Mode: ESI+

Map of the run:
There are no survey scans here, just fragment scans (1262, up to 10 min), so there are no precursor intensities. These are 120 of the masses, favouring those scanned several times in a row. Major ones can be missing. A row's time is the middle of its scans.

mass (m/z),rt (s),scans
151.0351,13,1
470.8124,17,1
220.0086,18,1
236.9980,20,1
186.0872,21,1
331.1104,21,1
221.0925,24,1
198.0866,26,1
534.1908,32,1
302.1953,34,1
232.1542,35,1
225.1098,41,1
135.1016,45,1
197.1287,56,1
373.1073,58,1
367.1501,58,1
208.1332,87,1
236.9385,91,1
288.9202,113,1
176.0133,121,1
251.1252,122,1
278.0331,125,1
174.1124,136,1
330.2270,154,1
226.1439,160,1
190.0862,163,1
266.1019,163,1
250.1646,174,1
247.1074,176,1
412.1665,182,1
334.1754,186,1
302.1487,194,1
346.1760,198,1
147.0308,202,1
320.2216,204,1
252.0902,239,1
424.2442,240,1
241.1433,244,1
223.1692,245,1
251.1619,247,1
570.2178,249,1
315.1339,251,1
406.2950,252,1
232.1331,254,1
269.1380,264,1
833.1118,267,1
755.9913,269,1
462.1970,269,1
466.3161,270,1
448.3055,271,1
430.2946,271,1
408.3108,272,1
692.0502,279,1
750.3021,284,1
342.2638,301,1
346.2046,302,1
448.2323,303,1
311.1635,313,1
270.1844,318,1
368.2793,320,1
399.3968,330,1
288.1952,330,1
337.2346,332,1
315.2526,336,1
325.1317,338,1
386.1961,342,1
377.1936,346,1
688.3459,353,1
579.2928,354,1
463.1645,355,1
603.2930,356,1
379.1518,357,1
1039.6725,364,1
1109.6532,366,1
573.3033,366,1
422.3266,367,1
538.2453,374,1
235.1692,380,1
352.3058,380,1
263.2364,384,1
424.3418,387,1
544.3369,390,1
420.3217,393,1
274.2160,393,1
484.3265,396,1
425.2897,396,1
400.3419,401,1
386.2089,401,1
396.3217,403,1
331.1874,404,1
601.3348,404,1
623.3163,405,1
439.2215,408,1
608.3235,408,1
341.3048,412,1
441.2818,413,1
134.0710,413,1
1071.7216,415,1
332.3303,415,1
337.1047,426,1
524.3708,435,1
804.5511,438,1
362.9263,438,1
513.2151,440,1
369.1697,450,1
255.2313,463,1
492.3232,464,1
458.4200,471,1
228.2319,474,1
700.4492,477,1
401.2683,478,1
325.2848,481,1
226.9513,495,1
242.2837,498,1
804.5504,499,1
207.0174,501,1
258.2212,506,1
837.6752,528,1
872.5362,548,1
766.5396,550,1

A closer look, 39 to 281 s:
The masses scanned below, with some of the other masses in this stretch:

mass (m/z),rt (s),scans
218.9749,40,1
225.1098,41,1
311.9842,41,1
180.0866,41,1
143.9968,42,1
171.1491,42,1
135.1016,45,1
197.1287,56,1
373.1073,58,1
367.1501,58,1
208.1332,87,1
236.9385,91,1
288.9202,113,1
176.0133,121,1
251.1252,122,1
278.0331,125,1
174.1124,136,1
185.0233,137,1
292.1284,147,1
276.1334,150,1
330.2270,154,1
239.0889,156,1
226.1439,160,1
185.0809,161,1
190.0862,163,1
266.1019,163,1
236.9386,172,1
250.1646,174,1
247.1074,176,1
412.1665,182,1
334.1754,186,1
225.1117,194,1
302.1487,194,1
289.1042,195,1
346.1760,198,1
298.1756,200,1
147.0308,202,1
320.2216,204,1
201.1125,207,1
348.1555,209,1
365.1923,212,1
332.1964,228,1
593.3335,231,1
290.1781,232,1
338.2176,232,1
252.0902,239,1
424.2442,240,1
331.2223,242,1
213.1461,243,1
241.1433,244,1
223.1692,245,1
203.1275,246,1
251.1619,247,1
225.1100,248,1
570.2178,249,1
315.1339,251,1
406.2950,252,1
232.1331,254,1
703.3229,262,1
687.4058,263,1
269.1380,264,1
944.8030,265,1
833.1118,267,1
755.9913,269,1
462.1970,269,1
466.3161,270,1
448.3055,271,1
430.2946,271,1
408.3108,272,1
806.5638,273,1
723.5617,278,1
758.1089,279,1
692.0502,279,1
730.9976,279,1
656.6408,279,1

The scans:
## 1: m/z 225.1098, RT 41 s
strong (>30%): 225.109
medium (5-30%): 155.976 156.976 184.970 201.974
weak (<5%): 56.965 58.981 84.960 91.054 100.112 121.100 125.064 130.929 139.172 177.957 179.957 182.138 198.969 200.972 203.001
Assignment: Best ion formula, uncertain: C10H18NaO4+. This spectrum alone may not be enough to confirm it.

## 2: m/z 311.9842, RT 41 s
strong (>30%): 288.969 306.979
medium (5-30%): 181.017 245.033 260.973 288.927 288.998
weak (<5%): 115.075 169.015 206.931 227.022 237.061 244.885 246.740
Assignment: Reads as inorganic or metal-containing ion.

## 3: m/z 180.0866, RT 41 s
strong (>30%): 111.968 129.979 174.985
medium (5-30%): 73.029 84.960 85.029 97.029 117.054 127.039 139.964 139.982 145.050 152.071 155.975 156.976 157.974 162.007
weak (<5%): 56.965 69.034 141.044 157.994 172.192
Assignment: Best ion formula, uncertain: C6H14NO5+. Much of the strong signal is not assigned to this ion.

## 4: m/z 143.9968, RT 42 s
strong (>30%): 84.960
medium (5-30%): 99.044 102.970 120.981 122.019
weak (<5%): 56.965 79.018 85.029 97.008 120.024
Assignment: Reads as inorganic or metal-containing ion.

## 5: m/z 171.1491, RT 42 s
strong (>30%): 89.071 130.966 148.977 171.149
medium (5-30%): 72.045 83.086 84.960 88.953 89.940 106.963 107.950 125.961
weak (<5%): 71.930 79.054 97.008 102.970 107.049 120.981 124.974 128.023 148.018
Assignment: Best ion formula, uncertain: C9H19N2O+. Much of the strong signal is not assigned to this ion.

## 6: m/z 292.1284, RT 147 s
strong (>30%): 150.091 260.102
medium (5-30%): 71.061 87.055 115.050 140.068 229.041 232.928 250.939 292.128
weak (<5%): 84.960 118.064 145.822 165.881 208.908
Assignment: Best ion formula, uncertain: C14H18N3O4+. This ion alone may not settle the call.
Annotated peaks:
  m/z 292.128 precursor
  m/z 260.102 C13H14N3O3+ (loss of CH4O)
  m/z 150.091 C9H12NO+
  m/z 115.050 C4H7N2O2+
  m/z 87.055 C3H7N2O+
  m/z 71.061 C3H7N2+

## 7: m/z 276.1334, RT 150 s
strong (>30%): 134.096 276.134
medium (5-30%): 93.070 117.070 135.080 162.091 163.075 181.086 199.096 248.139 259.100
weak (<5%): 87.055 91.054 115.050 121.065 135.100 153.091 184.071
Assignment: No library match. Tentative formulas, best first: C14H18N3O3+, score 0.54. Top candidate: [M+H]+ of C14H17N3O3. Under C14H18N3O3+: fragment formulas: 248.139 C13H18N3O2+, 181.086 C10H13O3+, 163.075 C10H11O2+, 162.091 C10H12NO+, 135.080 C9H11O+, 134.096 C9H12N+, 121.065 C8H9O+, 117.070 C9H9+, 93.070 C7H9+, 87.055 C3H7N2O+.

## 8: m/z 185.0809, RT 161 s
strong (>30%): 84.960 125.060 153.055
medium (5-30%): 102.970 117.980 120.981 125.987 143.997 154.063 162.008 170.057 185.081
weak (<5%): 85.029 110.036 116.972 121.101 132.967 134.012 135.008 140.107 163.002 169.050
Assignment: C9H13O4+; most likely C9H12O4 as [M+H]+. No structure assigned. Much of the strong signal is not assigned to this ion.

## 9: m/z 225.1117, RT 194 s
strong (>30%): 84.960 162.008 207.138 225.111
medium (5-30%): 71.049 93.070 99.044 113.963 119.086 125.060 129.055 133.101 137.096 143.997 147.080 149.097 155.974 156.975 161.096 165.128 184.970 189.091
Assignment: C12H17O4+; most likely C12H16O4 as [M+H]+. No structure assigned. Much of the strong signal is not assigned to this ion.

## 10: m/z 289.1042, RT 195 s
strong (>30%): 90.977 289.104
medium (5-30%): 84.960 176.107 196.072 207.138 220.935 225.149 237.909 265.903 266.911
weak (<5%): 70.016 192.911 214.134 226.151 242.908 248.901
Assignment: Composition C14H18NaO5+; not identified further. This ion alone may not settle the call. Much of the strong signal is not assigned to this ion.

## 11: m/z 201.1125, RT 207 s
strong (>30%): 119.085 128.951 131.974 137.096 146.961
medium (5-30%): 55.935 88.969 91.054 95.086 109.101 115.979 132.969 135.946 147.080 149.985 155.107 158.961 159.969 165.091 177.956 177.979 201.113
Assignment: C10H17O4+; most likely C10H16O4 as [M+H]+. No structure assigned.
Annotated peaks:
  m/z 201.113 precursor
  m/z 165.091 C10H13O2+ (loss of 2 H2O)
  m/z 155.107 C9H15O2+ (loss of CH2O2)
  m/z 147.080 C10H11O+ (loss of 3 H2O)
  m/z 137.096 C9H13O+ (loss of CH2O2 + H2O)
  m/z 119.085 C9H11+
  m/z 109.101 C8H13+ (loss of C2H4O4)
  m/z 95.086 C7H11+
  m/z 91.054 C7H7+

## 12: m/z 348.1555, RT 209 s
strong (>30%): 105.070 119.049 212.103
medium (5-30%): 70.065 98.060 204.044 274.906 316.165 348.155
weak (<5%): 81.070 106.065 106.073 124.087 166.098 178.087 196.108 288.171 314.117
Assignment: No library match. Tentative formulas, best first: C17H22N3O5+, score 0.89. Top candidate: [M+H]+ of C17H21N3O5. Under C17H22N3O5+: assigned ions: 212.103 C9H14N3O3+, 196.108 C9H14N3O2+, 124.087 C6H10N3+, 119.049 C8H7O+, 105.070 C8H9+, 98.060 C5H8NO+, 70.065 C4H8N+.

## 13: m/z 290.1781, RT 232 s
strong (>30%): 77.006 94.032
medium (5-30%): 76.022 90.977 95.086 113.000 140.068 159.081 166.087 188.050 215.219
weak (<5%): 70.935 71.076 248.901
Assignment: Best ion formula, uncertain: C14H28NO3S+. This spectrum alone may not be enough to confirm it.
Annotated peaks:
  m/z 159.081 C11H11O+
  m/z 95.086 C7H11+
  m/z 77.006 C2H5OS+

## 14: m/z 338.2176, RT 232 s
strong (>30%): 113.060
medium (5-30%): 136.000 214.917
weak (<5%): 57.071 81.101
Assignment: Best ion formula, uncertain: C15H32NO7+. A better scan would help confirm this.
Annotated peaks:
  m/z 113.060 C6H9O2+

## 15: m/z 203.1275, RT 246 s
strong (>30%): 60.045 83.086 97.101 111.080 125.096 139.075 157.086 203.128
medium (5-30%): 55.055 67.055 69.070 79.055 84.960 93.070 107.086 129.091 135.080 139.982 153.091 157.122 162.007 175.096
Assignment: [M+H]+ of C10H18O4; a weak lead is Sebacic acid, O=C(O)CCCCCCCCC(=O)O or something close to it.
Annotated peaks:
  m/z 203.128 precursor
  m/z 175.096 C8H15O4+ (loss of C2H4)
  m/z 157.122 C9H17O2+ (loss of CH2O2)
  m/z 157.086 C8H13O3+ (loss of C2H6O)
  m/z 153.091 C9H13O2+
  m/z 139.075 C8H11O2+
  m/z 135.080 C9H11O+
  m/z 129.091 C7H13O2+ (loss of C3H6O2)
  m/z 125.096 C8H13O+ (loss of C2H6O3)
  m/z 111.080 C7H11O+ (loss of C3H8O3)
  m/z 107.086 C8H11+
  m/z 97.101 C7H13+
  m/z 93.070 C7H9+
  m/z 83.086 C6H11+
  m/z 79.055 C6H7+
  m/z 69.070 C5H9+
  m/z 67.055 C5H7+
  m/z 55.055 C4H7+

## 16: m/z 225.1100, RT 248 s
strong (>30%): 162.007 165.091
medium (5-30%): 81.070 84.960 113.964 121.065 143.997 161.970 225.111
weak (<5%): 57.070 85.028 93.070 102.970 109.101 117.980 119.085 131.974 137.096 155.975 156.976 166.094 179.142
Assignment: Comes out with scan 15, and together they fit one molecule, C10H18O4, as [M+H]+ there and [M+Na]+ here. [M+Na]+ of C10H18O4; a weak lead is Sebacic acid, O=C(O)CCCCCCCCC(=O)O or something close to it. This ion alone may not settle the call.
Annotated peaks:
  m/z 225.111 precursor
  m/z 165.091 C10H13O2+
  m/z 137.096 C9H13O+
  m/z 121.065 C8H9O+
  m/z 109.101 C8H13+
  m/z 85.028 C4H5O2+
  m/z 81.070 C6H9+

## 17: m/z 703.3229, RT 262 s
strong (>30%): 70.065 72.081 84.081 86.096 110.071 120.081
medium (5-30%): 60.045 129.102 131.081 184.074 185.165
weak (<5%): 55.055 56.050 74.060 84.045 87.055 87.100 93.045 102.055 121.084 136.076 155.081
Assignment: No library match. Tentative formulas, best first: C27H51N4O17+, score 0.18. Small ions: 131.081 C5H11N2O2+, 129.102 C6H13N2O+, 120.081 C8H10N+, 110.071 C5H8N3+, 86.096 C5H12N+, 84.081 C5H10N+, 72.081 C4H10N+, 70.065 C4H8N+, 60.045 C2H6NO+.

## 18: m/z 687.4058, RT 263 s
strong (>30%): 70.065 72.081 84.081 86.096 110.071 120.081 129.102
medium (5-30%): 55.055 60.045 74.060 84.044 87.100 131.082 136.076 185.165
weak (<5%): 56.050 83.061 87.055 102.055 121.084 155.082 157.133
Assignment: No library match. Formula: undetermined. Small ions: 136.076 C8H10NO+, 131.082 C5H11N2O2+, 129.102 C6H13N2O+, 120.081 C8H10N+, 110.071 C5H8N3+, 86.096 C5H12N+, 84.081 C5H10N+, 84.044 C4H6NO+, 74.060 C3H8NO+, 72.081 C4H10N+, 70.065 C4H8N+, 60.045 C2H6NO+, 55.055 C4H7+.

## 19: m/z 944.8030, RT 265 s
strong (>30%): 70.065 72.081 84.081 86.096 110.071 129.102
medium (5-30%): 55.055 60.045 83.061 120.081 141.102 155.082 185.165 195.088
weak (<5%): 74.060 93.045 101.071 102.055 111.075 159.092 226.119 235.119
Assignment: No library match. Formula: undetermined. Small ions: 155.082 C7H11N2O2+, 141.102 C7H13N2O+, 129.102 C6H13N2O+, 120.081 C8H10N+, 110.071 C5H8N3+, 86.096 C5H12N+, 84.081 C5H10N+, 83.061 C4H7N2+, 72.081 C4H10N+, 70.065 C4H8N+, 60.045 C2H6NO+, 55.055 C4H7+.

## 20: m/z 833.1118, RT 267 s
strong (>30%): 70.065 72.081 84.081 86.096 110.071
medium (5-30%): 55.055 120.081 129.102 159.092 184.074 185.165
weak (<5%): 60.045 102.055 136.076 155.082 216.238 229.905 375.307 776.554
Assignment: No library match. Formula: undetermined. Small ions: 159.092 C10H11N2+, 129.102 C6H13N2O+, 120.081 C8H10N+, 110.071 C5H8N3+, 86.096 C5H12N+, 84.081 C5H10N+, 72.081 C4H10N+, 70.065 C4H8N+, 55.055 C4H7+.

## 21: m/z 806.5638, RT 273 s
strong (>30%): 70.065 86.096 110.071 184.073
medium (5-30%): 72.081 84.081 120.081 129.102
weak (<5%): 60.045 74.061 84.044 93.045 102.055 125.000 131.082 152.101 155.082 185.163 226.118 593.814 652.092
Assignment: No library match. Formula: undetermined. Small ions: 129.102 C6H13N2O+, 120.081 C8H10N+, 110.071 C5H8N3+, 86.096 C5H12N+, 84.081 C5H10N+, 72.081 C4H10N+, 70.065 C4H8N+.

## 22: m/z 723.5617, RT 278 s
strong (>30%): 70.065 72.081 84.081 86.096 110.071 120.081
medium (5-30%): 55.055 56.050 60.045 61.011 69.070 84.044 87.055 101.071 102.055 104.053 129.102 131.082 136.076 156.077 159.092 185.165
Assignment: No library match. Tentative formulas, best first: C40H75N4O7+, score 0.14. Small ions: 159.092 C10H11N2+, 156.077 C6H10N3O2+, 136.076 C8H10NO+, 131.082 C5H11N2O2+, 129.102 C6H13N2O+, 120.081 C8H10N+, 110.071 C5H8N3+, 102.055 C4H8NO2+, 101.071 C4H9N2O+, 87.055 C3H7N2O+, 86.096 C5H12N+, 84.081 C5H10N+, 84.044 C4H6NO+, 72.081 C4H10N+, 70.065 C4H8N+, 69.070 C5H9+, 60.045 C2H6NO+, 56.050 C3H6N+, 55.055 C4H7+.

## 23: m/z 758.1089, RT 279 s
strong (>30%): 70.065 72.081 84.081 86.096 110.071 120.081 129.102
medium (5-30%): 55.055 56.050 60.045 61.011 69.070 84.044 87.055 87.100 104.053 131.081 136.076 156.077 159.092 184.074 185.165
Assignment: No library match. Formula: undetermined. Small ions: 159.092 C10H11N2+, 156.077 C6H10N3O2+, 136.076 C8H10NO+, 131.081 C5H11N2O2+, 129.102 C6H13N2O+, 120.081 C8H10N+, 110.071 C5H8N3+, 87.055 C3H7N2O+, 86.096 C5H12N+, 84.081 C5H10N+, 84.044 C4H6NO+, 72.081 C4H10N+, 70.065 C4H8N+, 69.070 C5H9+, 60.045 C2H6NO+, 56.050 C3H6N+, 55.055 C4H7+.

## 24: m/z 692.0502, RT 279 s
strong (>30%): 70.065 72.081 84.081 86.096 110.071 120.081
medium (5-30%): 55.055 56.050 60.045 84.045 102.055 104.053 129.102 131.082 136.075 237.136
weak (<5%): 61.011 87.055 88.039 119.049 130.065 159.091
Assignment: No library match. Formula: undetermined. Small ions: 131.082 C5H11N2O2+, 129.102 C6H13N2O+, 120.081 C8H10N+, 110.071 C5H8N3+, 102.055 C4H8NO2+, 86.096 C5H12N+, 84.081 C5H10N+, 84.045 C4H6NO+, 72.081 C4H10N+, 70.065 C4H8N+, 60.045 C2H6NO+, 56.050 C3H6N+, 55.055 C4H7+.

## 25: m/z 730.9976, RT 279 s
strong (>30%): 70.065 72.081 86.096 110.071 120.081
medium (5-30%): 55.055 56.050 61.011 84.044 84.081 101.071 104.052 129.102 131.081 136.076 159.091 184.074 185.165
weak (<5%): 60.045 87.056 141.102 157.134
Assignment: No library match. Formula: undetermined. Small ions: 159.091 C10H11N2+, 136.076 C8H10NO+, 131.081 C5H11N2O2+, 129.102 C6H13N2O+, 120.081 C8H10N+, 110.071 C5H8N3+, 101.071 C4H9N2O+, 86.096 C5H12N+, 84.081 C5H10N+, 84.044 C4H6NO+, 72.081 C4H10N+, 70.065 C4H8N+, 56.050 C3H6N+, 55.055 C4H7+.

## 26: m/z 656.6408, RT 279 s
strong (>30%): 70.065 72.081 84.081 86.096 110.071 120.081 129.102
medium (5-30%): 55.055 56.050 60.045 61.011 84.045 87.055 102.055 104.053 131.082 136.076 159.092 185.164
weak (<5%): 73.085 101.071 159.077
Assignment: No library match. Formula: undetermined. Small ions: 159.092 C10H11N2+, 136.076 C8H10NO+, 131.082 C5H11N2O2+, 129.102 C6H13N2O+, 120.081 C8H10N+, 110.071 C5H8N3+, 102.055 C4H8NO2+, 87.055 C3H7N2O+, 86.096 C5H12N+, 84.081 C5H10N+, 84.045 C4H6NO+, 72.081 C4H10N+, 70.065 C4H8N+, 60.045 C2H6NO+, 56.050 C3H6N+, 55.055 C4H7+.

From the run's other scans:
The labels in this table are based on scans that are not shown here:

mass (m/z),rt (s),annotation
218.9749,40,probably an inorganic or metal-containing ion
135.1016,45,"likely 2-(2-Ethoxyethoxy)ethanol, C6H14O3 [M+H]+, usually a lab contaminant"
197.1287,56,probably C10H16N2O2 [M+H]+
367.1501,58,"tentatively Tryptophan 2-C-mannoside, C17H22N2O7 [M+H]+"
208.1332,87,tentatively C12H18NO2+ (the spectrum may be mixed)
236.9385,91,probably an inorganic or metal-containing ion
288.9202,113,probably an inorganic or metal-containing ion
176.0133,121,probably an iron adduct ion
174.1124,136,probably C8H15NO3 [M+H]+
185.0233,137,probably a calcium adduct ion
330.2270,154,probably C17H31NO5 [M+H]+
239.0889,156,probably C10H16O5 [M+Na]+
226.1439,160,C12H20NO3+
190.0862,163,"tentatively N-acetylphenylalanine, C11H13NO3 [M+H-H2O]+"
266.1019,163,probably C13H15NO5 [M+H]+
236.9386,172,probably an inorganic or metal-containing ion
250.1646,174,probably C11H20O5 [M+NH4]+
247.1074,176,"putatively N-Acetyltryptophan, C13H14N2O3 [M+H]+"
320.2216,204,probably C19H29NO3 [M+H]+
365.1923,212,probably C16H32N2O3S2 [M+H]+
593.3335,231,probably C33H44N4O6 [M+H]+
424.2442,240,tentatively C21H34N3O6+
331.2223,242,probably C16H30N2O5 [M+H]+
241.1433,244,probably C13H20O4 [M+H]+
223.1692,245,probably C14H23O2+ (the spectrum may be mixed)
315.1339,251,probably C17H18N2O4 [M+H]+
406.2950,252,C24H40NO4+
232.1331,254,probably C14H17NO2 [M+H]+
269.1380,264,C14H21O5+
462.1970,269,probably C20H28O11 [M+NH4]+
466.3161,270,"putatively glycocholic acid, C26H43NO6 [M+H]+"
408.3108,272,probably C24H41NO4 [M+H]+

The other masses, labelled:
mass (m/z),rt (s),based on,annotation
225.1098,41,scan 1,tentatively C10H18NaO4+
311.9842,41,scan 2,probably an inorganic or metal-containing ion
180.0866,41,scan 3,tentatively C6H14NO5+ (the spectrum may be mixed)
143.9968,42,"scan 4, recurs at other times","probably an inorganic or metal-containing ion (perhaps background, or a peak's tail)"
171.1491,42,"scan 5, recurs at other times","tentatively C9H19N2O+ (the spectrum may be mixed) (perhaps background, or a peak's tail)"
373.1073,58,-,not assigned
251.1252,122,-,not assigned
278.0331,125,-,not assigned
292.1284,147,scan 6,tentatively C14H18N3O4+
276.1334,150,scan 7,not assigned
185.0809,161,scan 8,probably C9H12O4 [M+H]+ (the spectrum may be mixed)
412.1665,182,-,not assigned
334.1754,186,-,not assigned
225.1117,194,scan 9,probably C12H16O4 [M+H]+ (the spectrum may be mixed)
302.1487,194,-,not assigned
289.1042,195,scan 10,probably C14H18NaO5+ (the spectrum may be mixed)
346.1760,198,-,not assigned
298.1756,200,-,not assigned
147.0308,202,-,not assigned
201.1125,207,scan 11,probably C10H16O4 [M+H]+
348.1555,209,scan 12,not assigned
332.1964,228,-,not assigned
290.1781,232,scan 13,tentatively C14H28NO3S+
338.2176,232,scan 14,tentatively C15H32NO7+
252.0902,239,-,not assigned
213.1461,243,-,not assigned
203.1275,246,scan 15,"tentatively Sebacic acid or an isomer, C10H18O4 [M+H]+"
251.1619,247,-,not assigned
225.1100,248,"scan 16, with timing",probably [M+Na]+ of the molecule that gives 203.1275 (tentatively Sebacic acid or an isomer)
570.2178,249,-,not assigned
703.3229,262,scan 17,not assigned
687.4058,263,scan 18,not assigned
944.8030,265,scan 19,not assigned
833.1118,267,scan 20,not assigned
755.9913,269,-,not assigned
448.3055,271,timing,probably [M+H-H2O]+ of the molecule that gives 466.3161 (putatively glycocholic acid)
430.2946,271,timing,probably [M+H-2H2O]+ of the molecule that gives 466.3161 (putatively glycocholic acid)
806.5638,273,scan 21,not assigned
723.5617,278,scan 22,not assigned
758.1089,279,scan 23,not assigned
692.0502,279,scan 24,not assigned
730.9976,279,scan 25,not assigned
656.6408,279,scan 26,not assigned

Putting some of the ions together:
- At 246 s, 2 masses probably come from one molecule, tentatively Sebacic acid or an isomer (C10H18O4): 203.1275 [M+H]+ and 225.1100 [M+Na]+.
- At 270 s, 3 masses probably come from one molecule, putatively glycocholic acid (C26H43NO6): 466.3161 [M+H]+, 448.3055 [M+H-H2O]+ and 430.2946 [M+H-2H2O]+.